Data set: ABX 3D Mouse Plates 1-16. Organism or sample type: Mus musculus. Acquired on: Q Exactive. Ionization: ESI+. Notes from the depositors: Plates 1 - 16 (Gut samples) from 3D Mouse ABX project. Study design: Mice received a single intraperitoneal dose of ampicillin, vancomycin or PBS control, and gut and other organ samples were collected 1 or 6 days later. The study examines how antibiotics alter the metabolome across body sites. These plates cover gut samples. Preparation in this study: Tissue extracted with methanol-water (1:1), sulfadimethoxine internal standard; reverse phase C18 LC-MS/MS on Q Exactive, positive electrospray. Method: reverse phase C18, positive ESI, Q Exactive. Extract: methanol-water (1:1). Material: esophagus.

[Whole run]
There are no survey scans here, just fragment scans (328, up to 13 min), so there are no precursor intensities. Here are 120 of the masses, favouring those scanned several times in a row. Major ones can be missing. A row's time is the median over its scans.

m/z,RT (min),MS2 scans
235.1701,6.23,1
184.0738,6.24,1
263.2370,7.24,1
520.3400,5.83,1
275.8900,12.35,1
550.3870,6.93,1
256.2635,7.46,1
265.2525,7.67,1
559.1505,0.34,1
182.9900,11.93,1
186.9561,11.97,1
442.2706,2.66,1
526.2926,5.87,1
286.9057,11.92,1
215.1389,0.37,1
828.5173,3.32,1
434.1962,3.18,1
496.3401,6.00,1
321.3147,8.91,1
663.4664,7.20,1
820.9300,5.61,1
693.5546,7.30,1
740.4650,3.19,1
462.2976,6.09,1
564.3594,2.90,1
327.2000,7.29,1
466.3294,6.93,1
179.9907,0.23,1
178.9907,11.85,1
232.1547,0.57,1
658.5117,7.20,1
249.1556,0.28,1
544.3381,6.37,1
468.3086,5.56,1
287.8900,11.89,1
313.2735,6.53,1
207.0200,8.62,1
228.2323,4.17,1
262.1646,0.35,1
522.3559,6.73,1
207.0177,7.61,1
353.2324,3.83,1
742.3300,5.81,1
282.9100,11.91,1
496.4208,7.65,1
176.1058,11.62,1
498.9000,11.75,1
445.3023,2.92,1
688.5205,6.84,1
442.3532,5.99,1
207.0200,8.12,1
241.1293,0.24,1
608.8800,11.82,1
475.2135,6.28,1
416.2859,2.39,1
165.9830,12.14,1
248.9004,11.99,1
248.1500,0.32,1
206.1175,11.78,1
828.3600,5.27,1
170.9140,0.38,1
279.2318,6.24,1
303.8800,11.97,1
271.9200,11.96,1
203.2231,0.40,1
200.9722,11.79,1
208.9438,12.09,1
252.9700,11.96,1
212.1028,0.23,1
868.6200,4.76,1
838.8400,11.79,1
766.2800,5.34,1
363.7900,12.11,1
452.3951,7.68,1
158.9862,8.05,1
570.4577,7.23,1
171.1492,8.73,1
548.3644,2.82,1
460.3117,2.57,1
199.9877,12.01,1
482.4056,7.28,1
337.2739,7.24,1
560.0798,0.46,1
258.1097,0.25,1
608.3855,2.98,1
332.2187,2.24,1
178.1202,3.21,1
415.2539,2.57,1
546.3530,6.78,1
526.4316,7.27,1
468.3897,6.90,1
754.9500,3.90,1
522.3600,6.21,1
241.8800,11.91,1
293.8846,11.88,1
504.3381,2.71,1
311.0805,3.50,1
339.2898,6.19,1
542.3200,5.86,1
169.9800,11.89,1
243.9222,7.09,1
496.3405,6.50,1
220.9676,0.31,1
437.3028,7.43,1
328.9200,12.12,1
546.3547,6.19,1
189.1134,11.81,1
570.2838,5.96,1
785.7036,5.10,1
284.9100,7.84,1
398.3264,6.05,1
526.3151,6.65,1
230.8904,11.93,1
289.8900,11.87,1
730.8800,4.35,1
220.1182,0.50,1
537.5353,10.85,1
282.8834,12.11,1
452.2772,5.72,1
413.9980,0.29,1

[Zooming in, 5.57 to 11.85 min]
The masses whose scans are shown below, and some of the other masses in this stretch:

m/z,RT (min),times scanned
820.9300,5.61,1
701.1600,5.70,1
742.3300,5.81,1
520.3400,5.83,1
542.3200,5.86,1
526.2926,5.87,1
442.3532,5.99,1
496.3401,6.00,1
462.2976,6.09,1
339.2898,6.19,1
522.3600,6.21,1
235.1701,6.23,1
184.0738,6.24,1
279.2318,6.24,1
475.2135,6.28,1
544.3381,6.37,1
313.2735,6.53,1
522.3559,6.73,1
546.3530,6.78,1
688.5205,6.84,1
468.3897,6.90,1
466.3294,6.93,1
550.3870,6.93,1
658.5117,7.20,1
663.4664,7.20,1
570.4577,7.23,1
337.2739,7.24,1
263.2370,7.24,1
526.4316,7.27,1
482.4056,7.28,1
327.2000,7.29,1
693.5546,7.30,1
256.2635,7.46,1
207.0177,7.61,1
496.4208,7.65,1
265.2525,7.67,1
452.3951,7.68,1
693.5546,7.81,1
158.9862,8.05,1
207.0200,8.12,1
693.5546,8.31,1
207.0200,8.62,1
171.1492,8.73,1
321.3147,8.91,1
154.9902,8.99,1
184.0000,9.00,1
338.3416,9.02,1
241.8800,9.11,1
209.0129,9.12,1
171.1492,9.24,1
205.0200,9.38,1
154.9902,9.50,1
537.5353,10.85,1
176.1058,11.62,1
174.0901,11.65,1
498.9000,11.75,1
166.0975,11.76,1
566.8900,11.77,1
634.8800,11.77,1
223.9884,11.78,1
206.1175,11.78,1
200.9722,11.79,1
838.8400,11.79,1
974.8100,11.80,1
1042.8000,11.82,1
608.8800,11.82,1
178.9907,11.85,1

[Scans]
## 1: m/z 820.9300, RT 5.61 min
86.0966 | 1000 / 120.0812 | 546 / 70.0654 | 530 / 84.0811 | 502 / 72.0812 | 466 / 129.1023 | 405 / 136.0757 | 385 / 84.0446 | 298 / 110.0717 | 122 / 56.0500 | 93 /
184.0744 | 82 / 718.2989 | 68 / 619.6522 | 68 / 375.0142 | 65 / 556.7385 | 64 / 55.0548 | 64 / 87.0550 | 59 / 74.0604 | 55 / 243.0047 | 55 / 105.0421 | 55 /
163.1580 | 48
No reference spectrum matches. No confident formula. By mass alone: 136.0757 C8H10NO+, 129.1023 C6H13N2O+, 120.0812 C8H10N+, 110.0717 C5H8N3+, 87.0550 C3H7N2O+, 86.0966 C5H12N+, 84.0811 C5H10N+, 84.0446 C4H6NO+, 74.0604 C3H8NO+, 72.0812 C4H10N+, 70.0654 C4H8N+, 56.0500 C3H6N+, 55.0548 C4H7+.

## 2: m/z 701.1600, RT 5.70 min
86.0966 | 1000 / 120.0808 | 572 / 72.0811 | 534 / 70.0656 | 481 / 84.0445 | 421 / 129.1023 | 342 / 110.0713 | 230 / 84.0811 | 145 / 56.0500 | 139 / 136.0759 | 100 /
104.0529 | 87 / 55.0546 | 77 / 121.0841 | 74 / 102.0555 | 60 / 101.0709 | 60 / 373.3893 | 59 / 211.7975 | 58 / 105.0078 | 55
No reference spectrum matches. No confident formula. By mass alone: 136.0759 C8H10NO+, 129.1023 C6H13N2O+, 120.0808 C8H10N+, 110.0713 C5H8N3+, 102.0555 C4H8NO2+, 101.0709 C4H9N2O+, 86.0966 C5H12N+, 84.0811 C5H10N+, 84.0445 C4H6NO+, 72.0811 C4H10N+, 70.0656 C4H8N+, 56.0500 C3H6N+, 55.0546 C4H7+.

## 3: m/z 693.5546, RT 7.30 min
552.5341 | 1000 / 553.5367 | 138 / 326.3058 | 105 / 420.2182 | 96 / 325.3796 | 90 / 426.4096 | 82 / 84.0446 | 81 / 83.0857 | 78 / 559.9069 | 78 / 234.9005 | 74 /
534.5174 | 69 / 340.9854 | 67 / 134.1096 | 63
Likely the lipid PE-Cer 35:0;O3 (C37H77N2O7P, [M+H]+). Confidence 0.87.
Fragment ions:
  m/z 552.5341 C35H70NO3+
  m/z 326.3058 C20H40NO2+
  m/z 84.0446 C4H6NO+
  m/z 83.0857 C6H11+

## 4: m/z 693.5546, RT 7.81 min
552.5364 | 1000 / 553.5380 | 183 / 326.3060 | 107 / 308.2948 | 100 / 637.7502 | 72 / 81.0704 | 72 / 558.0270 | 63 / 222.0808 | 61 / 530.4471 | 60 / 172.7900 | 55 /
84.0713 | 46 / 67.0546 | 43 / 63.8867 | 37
Likely the lipid PE-Cer 35:0;O3 (C37H77N2O7P, [M+H]+). Confidence 0.88.
Fragment ions:
  m/z 552.5364 C35H70NO3+
  m/z 326.3060 C20H40NO2+
  m/z 308.2948 C20H38NO+
  m/z 81.0704 C6H9+
  m/z 67.0546 C5H7+

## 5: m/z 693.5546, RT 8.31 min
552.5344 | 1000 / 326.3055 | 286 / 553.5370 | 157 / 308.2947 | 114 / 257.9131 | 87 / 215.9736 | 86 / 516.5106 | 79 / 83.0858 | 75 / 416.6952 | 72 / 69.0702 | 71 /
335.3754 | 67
Likely the lipid PE-Cer 35:0;O3 (C37H77N2O7P, [M+H]+). Confidence 0.88.
Fragment ions:
  m/z 552.5344 C35H70NO3+
  m/z 326.3055 C20H40NO2+
  m/z 308.2947 C20H38NO+
  m/z 83.0858 C6H11+
  m/z 69.0702 C5H9+

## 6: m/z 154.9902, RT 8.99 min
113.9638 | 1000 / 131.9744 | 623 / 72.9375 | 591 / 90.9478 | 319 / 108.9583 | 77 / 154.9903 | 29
Likely inorganic or metal-containing ion. Confidence 0.80.

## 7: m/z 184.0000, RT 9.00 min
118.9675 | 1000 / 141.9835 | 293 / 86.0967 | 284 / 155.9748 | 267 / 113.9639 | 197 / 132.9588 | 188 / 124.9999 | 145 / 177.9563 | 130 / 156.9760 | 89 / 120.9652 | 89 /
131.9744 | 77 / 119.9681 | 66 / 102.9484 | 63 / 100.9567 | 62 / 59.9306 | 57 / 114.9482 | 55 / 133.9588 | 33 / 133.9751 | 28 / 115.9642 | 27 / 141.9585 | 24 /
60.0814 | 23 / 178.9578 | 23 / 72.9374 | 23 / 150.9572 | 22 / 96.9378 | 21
Likely inorganic or metal-containing ion. Confidence 0.80.

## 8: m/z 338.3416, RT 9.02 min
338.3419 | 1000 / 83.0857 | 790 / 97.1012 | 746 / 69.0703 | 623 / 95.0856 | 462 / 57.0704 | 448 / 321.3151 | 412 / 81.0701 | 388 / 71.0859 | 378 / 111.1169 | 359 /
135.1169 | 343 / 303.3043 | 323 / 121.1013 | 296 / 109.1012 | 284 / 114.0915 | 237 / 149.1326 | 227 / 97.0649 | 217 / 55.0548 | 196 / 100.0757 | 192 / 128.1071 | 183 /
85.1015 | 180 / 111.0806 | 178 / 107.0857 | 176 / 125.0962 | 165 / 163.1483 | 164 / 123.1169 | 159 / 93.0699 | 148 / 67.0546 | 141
Likely formula C22H43NO ([M+H]+, ion C22H44NO+). Confidence 0.95. Likely class: Fatty Acyls.
Fragment ions:
  m/z 338.3419 C22H44NO+ precursor
  m/z 321.3151 C22H41O+ (loss of NH3)
  m/z 303.3043 C22H39+ (loss of H2O + NH3)
  m/z 163.1483 C12H19+
  m/z 149.1326 C11H17+
  m/z 135.1169 C10H15+
  m/z 128.1071 C7H14NO+
  m/z 125.0962 C8H13O+
  m/z 123.1169 C9H15+
  m/z 121.1013 C9H13+
  m/z 114.0915 C6H12NO+
  m/z 111.1169 C8H15+
  m/z 111.0806 C7H11O+
  m/z 109.1012 C8H13+
  m/z 107.0857 C8H11+
  m/z 100.0757 C5H10NO+
  m/z 97.1012 C7H13+
  m/z 97.0649 C6H9O+
  m/z 95.0856 C7H11+
  m/z 93.0699 C7H9+
  m/z 85.1015 C6H13+
  m/z 83.0857 C6H11+
  m/z 81.0701 C6H9+
  m/z 71.0859 C5H11+
  m/z 69.0703 C5H9+
  m/z 67.0546 C5H7+
  m/z 57.0704 C4H9+
  m/z 55.0548 C4H7+

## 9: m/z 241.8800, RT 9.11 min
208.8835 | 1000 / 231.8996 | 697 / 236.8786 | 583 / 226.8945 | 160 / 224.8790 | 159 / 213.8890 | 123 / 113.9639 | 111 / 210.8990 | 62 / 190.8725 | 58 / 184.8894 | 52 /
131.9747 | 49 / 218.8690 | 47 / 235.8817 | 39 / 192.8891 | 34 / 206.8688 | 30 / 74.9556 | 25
Likely inorganic or metal-containing ion. Confidence 0.80.

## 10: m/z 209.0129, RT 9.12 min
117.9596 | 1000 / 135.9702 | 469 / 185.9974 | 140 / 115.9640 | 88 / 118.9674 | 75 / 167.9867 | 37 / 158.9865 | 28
Likely inorganic or metal-containing ion. Confidence 0.80.

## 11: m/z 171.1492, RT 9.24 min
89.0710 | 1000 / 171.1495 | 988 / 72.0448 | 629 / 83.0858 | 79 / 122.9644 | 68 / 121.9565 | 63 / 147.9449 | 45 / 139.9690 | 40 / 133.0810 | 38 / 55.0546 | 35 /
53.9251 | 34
Likely formula C9H18N2O ([M+H]+, ion C9H19N2O+). Confidence 0.89.
Fragment ions:
  m/z 171.1495 C9H19N2O+ precursor
  m/z 89.0710 C3H9N2O+ (loss of C6H10)
  m/z 83.0858 C6H11+ (loss of C3H8N2O)
  m/z 72.0448 C3H6NO+ (loss of C6H13N)
Ranked candidates for C9H18N2O [M+H]+:
  3-Cyclohexyl-1,1-dimethylurea, CN(C)C(=O)NC1CCCCC1: 28%
  none of these: 72%

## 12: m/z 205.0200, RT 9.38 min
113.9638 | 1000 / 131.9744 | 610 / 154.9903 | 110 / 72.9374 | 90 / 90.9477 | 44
Likely inorganic or metal-containing ion. Confidence 0.80.

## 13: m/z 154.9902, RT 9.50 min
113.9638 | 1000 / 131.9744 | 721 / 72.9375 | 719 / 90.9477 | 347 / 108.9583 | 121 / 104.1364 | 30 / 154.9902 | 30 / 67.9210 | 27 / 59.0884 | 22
Likely inorganic or metal-containing ion. Confidence 0.80.

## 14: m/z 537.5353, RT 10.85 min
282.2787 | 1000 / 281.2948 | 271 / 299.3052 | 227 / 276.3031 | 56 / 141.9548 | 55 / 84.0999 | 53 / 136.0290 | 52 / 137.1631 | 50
[M+H]+ of C34H68N2O2; a weak lead is N-[2-(hexadecanoylamino)ethyl]hexadecanamide, CCCCCCCCCCCCCCCC(=O)NCCNC(=O)CCCCCCCCCCCCCCC or something close to it. Confidence 0.54. Likely class: Fatty Acyls.
Fragment ions:
  m/z 299.3052 C18H39N2O+
  m/z 282.2787 C18H36NO+
  m/z 281.2948 C18H37N2+

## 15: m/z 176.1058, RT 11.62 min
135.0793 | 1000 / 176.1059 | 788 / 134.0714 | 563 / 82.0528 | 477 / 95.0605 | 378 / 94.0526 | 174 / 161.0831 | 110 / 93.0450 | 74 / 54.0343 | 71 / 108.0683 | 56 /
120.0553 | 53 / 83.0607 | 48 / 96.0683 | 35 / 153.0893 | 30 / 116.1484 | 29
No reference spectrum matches. No confident formula. By mass alone: 134.0714 C7H8N3+, 120.0553 C6H6N3+, 54.0343 C3H4N+.

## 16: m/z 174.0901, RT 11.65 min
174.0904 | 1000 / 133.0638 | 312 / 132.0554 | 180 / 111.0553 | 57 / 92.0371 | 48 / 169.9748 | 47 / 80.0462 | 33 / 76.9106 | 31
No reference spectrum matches. No confident formula. By mass alone: 132.0554 C7H6N3+.

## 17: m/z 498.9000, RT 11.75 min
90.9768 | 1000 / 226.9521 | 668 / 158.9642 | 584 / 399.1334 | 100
Likely salt cluster ion. Confidence 0.96.

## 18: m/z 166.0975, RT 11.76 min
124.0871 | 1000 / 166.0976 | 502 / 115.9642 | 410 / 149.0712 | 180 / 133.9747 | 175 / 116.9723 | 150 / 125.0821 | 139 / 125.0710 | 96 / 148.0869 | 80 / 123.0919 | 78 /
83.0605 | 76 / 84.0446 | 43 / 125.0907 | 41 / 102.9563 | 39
Likely formula C8H11N3O ([M+H]+, ion C8H12N3O+). A better scan would help confirm this. Confidence 0.91.
Fragment ions:
  m/z 166.0976 C8H12N3O+ precursor
  m/z 149.0712 C8H9N2O+ (loss of NH3)
  m/z 148.0869 C8H10N3+ (loss of H2O)
  m/z 125.0710 C6H9N2O+ (loss of C2H3N)
  m/z 124.0871 C6H10N3+ (loss of C2H2O)
  m/z 123.0919 C7H11N2+ (loss of HNCO)
  m/z 84.0446 C4H6NO+ (loss of C4H6N2)
  m/z 83.0605 C4H7N2+ (loss of C4H5NO)

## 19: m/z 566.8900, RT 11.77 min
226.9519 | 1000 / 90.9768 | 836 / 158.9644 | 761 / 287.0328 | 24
Likely salt cluster ion. Confidence 0.80.

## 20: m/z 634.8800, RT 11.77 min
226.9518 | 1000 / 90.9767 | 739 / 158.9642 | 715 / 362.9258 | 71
Likely salt cluster ion. Confidence 0.80.

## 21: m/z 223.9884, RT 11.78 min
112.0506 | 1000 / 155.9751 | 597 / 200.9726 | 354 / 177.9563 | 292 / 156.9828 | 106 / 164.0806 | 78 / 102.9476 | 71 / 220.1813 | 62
Likely inorganic or metal-containing ion. Confidence 0.80.

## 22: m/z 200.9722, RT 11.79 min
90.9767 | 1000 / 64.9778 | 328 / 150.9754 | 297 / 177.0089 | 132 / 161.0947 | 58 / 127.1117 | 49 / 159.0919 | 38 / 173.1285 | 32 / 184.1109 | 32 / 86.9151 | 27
Likely inorganic or metal-containing ion. A better scan would help confirm this. Confidence 0.78.

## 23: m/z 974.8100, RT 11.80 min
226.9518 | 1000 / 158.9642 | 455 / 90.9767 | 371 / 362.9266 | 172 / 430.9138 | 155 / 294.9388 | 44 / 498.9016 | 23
Likely salt cluster ion. Confidence 0.88.

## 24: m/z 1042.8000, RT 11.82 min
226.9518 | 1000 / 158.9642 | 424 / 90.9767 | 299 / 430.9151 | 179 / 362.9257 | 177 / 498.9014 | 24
Likely salt cluster ion. Confidence 0.90.

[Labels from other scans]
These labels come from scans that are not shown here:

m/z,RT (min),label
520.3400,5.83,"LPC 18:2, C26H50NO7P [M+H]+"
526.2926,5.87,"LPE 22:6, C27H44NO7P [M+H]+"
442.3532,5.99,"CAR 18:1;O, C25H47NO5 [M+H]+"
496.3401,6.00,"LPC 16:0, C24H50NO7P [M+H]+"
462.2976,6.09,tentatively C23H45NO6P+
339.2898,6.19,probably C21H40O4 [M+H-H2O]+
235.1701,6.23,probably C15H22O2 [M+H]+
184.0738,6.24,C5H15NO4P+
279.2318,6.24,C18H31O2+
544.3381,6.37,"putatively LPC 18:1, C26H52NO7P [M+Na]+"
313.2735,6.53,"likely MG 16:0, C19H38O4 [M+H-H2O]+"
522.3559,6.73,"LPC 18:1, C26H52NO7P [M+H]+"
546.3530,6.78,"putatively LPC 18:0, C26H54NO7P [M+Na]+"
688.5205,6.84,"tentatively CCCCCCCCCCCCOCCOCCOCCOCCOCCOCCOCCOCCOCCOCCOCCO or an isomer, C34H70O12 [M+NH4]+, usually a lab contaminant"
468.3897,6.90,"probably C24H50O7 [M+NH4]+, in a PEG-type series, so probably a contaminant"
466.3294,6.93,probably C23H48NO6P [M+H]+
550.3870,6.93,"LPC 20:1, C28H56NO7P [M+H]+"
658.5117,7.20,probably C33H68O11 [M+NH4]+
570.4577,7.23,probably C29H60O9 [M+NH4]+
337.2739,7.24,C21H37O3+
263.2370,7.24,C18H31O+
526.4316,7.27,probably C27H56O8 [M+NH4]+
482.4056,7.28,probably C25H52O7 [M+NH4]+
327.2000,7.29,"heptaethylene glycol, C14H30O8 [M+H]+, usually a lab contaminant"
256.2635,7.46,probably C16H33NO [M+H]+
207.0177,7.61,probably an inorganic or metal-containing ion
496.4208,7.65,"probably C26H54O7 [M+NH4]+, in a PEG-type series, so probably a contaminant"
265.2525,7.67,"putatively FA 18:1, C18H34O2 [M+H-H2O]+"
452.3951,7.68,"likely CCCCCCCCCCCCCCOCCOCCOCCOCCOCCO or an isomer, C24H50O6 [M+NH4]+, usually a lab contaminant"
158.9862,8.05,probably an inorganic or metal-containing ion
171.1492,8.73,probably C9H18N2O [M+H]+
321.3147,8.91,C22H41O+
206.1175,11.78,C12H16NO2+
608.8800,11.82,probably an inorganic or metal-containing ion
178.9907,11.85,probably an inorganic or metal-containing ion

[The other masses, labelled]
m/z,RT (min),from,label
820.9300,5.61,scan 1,unlabelled
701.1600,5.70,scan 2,unlabelled
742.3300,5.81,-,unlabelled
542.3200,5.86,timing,probably [M+Na]+ of the molecule that gives 520.3400 (LPC 18:2)
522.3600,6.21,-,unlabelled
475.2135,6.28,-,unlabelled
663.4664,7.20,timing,probably [M+Na]+ of the molecule that gives 658.5117 (C33H68O11)
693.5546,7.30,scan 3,"likely PE-Cer 35:0;O3, C37H77N2O7P [M+H]+"
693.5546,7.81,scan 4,"likely PE-Cer 35:0;O3, C37H77N2O7P [M+H]+"
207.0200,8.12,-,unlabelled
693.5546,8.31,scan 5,"likely PE-Cer 35:0;O3, C37H77N2O7P [M+H]+"
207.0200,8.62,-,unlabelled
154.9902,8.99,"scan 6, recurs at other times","probably an inorganic or metal-containing ion (perhaps background, or a peak's tail)"
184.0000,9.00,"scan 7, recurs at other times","probably an inorganic or metal-containing ion (perhaps background, or a peak's tail)"
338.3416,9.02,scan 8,probably C22H43NO [M+H]+
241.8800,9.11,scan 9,probably an inorganic or metal-containing ion
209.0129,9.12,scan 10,probably an inorganic or metal-containing ion
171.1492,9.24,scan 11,probably C9H18N2O [M+H]+
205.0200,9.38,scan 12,probably an inorganic or metal-containing ion
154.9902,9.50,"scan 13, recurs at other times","probably an inorganic or metal-containing ion (perhaps background, or a peak's tail)"
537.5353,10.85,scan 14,"tentatively N-[2-(hexadecanoylamino)ethyl]hexadecanamide or an isomer, C34H68N2O2 [M+H]+, usually a lab contaminant"
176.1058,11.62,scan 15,unlabelled
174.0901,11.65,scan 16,unlabelled
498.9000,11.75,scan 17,probably a salt cluster ion
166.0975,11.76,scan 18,probably C8H11N3O [M+H]+
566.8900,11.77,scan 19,probably a salt cluster ion
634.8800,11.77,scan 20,probably a salt cluster ion
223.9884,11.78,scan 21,probably an inorganic or metal-containing ion
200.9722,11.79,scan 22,probably an inorganic or metal-containing ion
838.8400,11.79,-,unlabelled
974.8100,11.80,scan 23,probably a salt cluster ion
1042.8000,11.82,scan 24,probably a salt cluster ion

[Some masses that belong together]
- At 5.83 min, 2 masses probably come from one molecule, LPC 18:2 (C26H50NO7P): 520.3400 [M+H]+ and 542.3200 [M+Na]+.
- At 7.20 min, 2 masses probably come from one molecule, C33H68O11: 658.5117 [M+NH4]+ and 663.4664 [M+Na]+.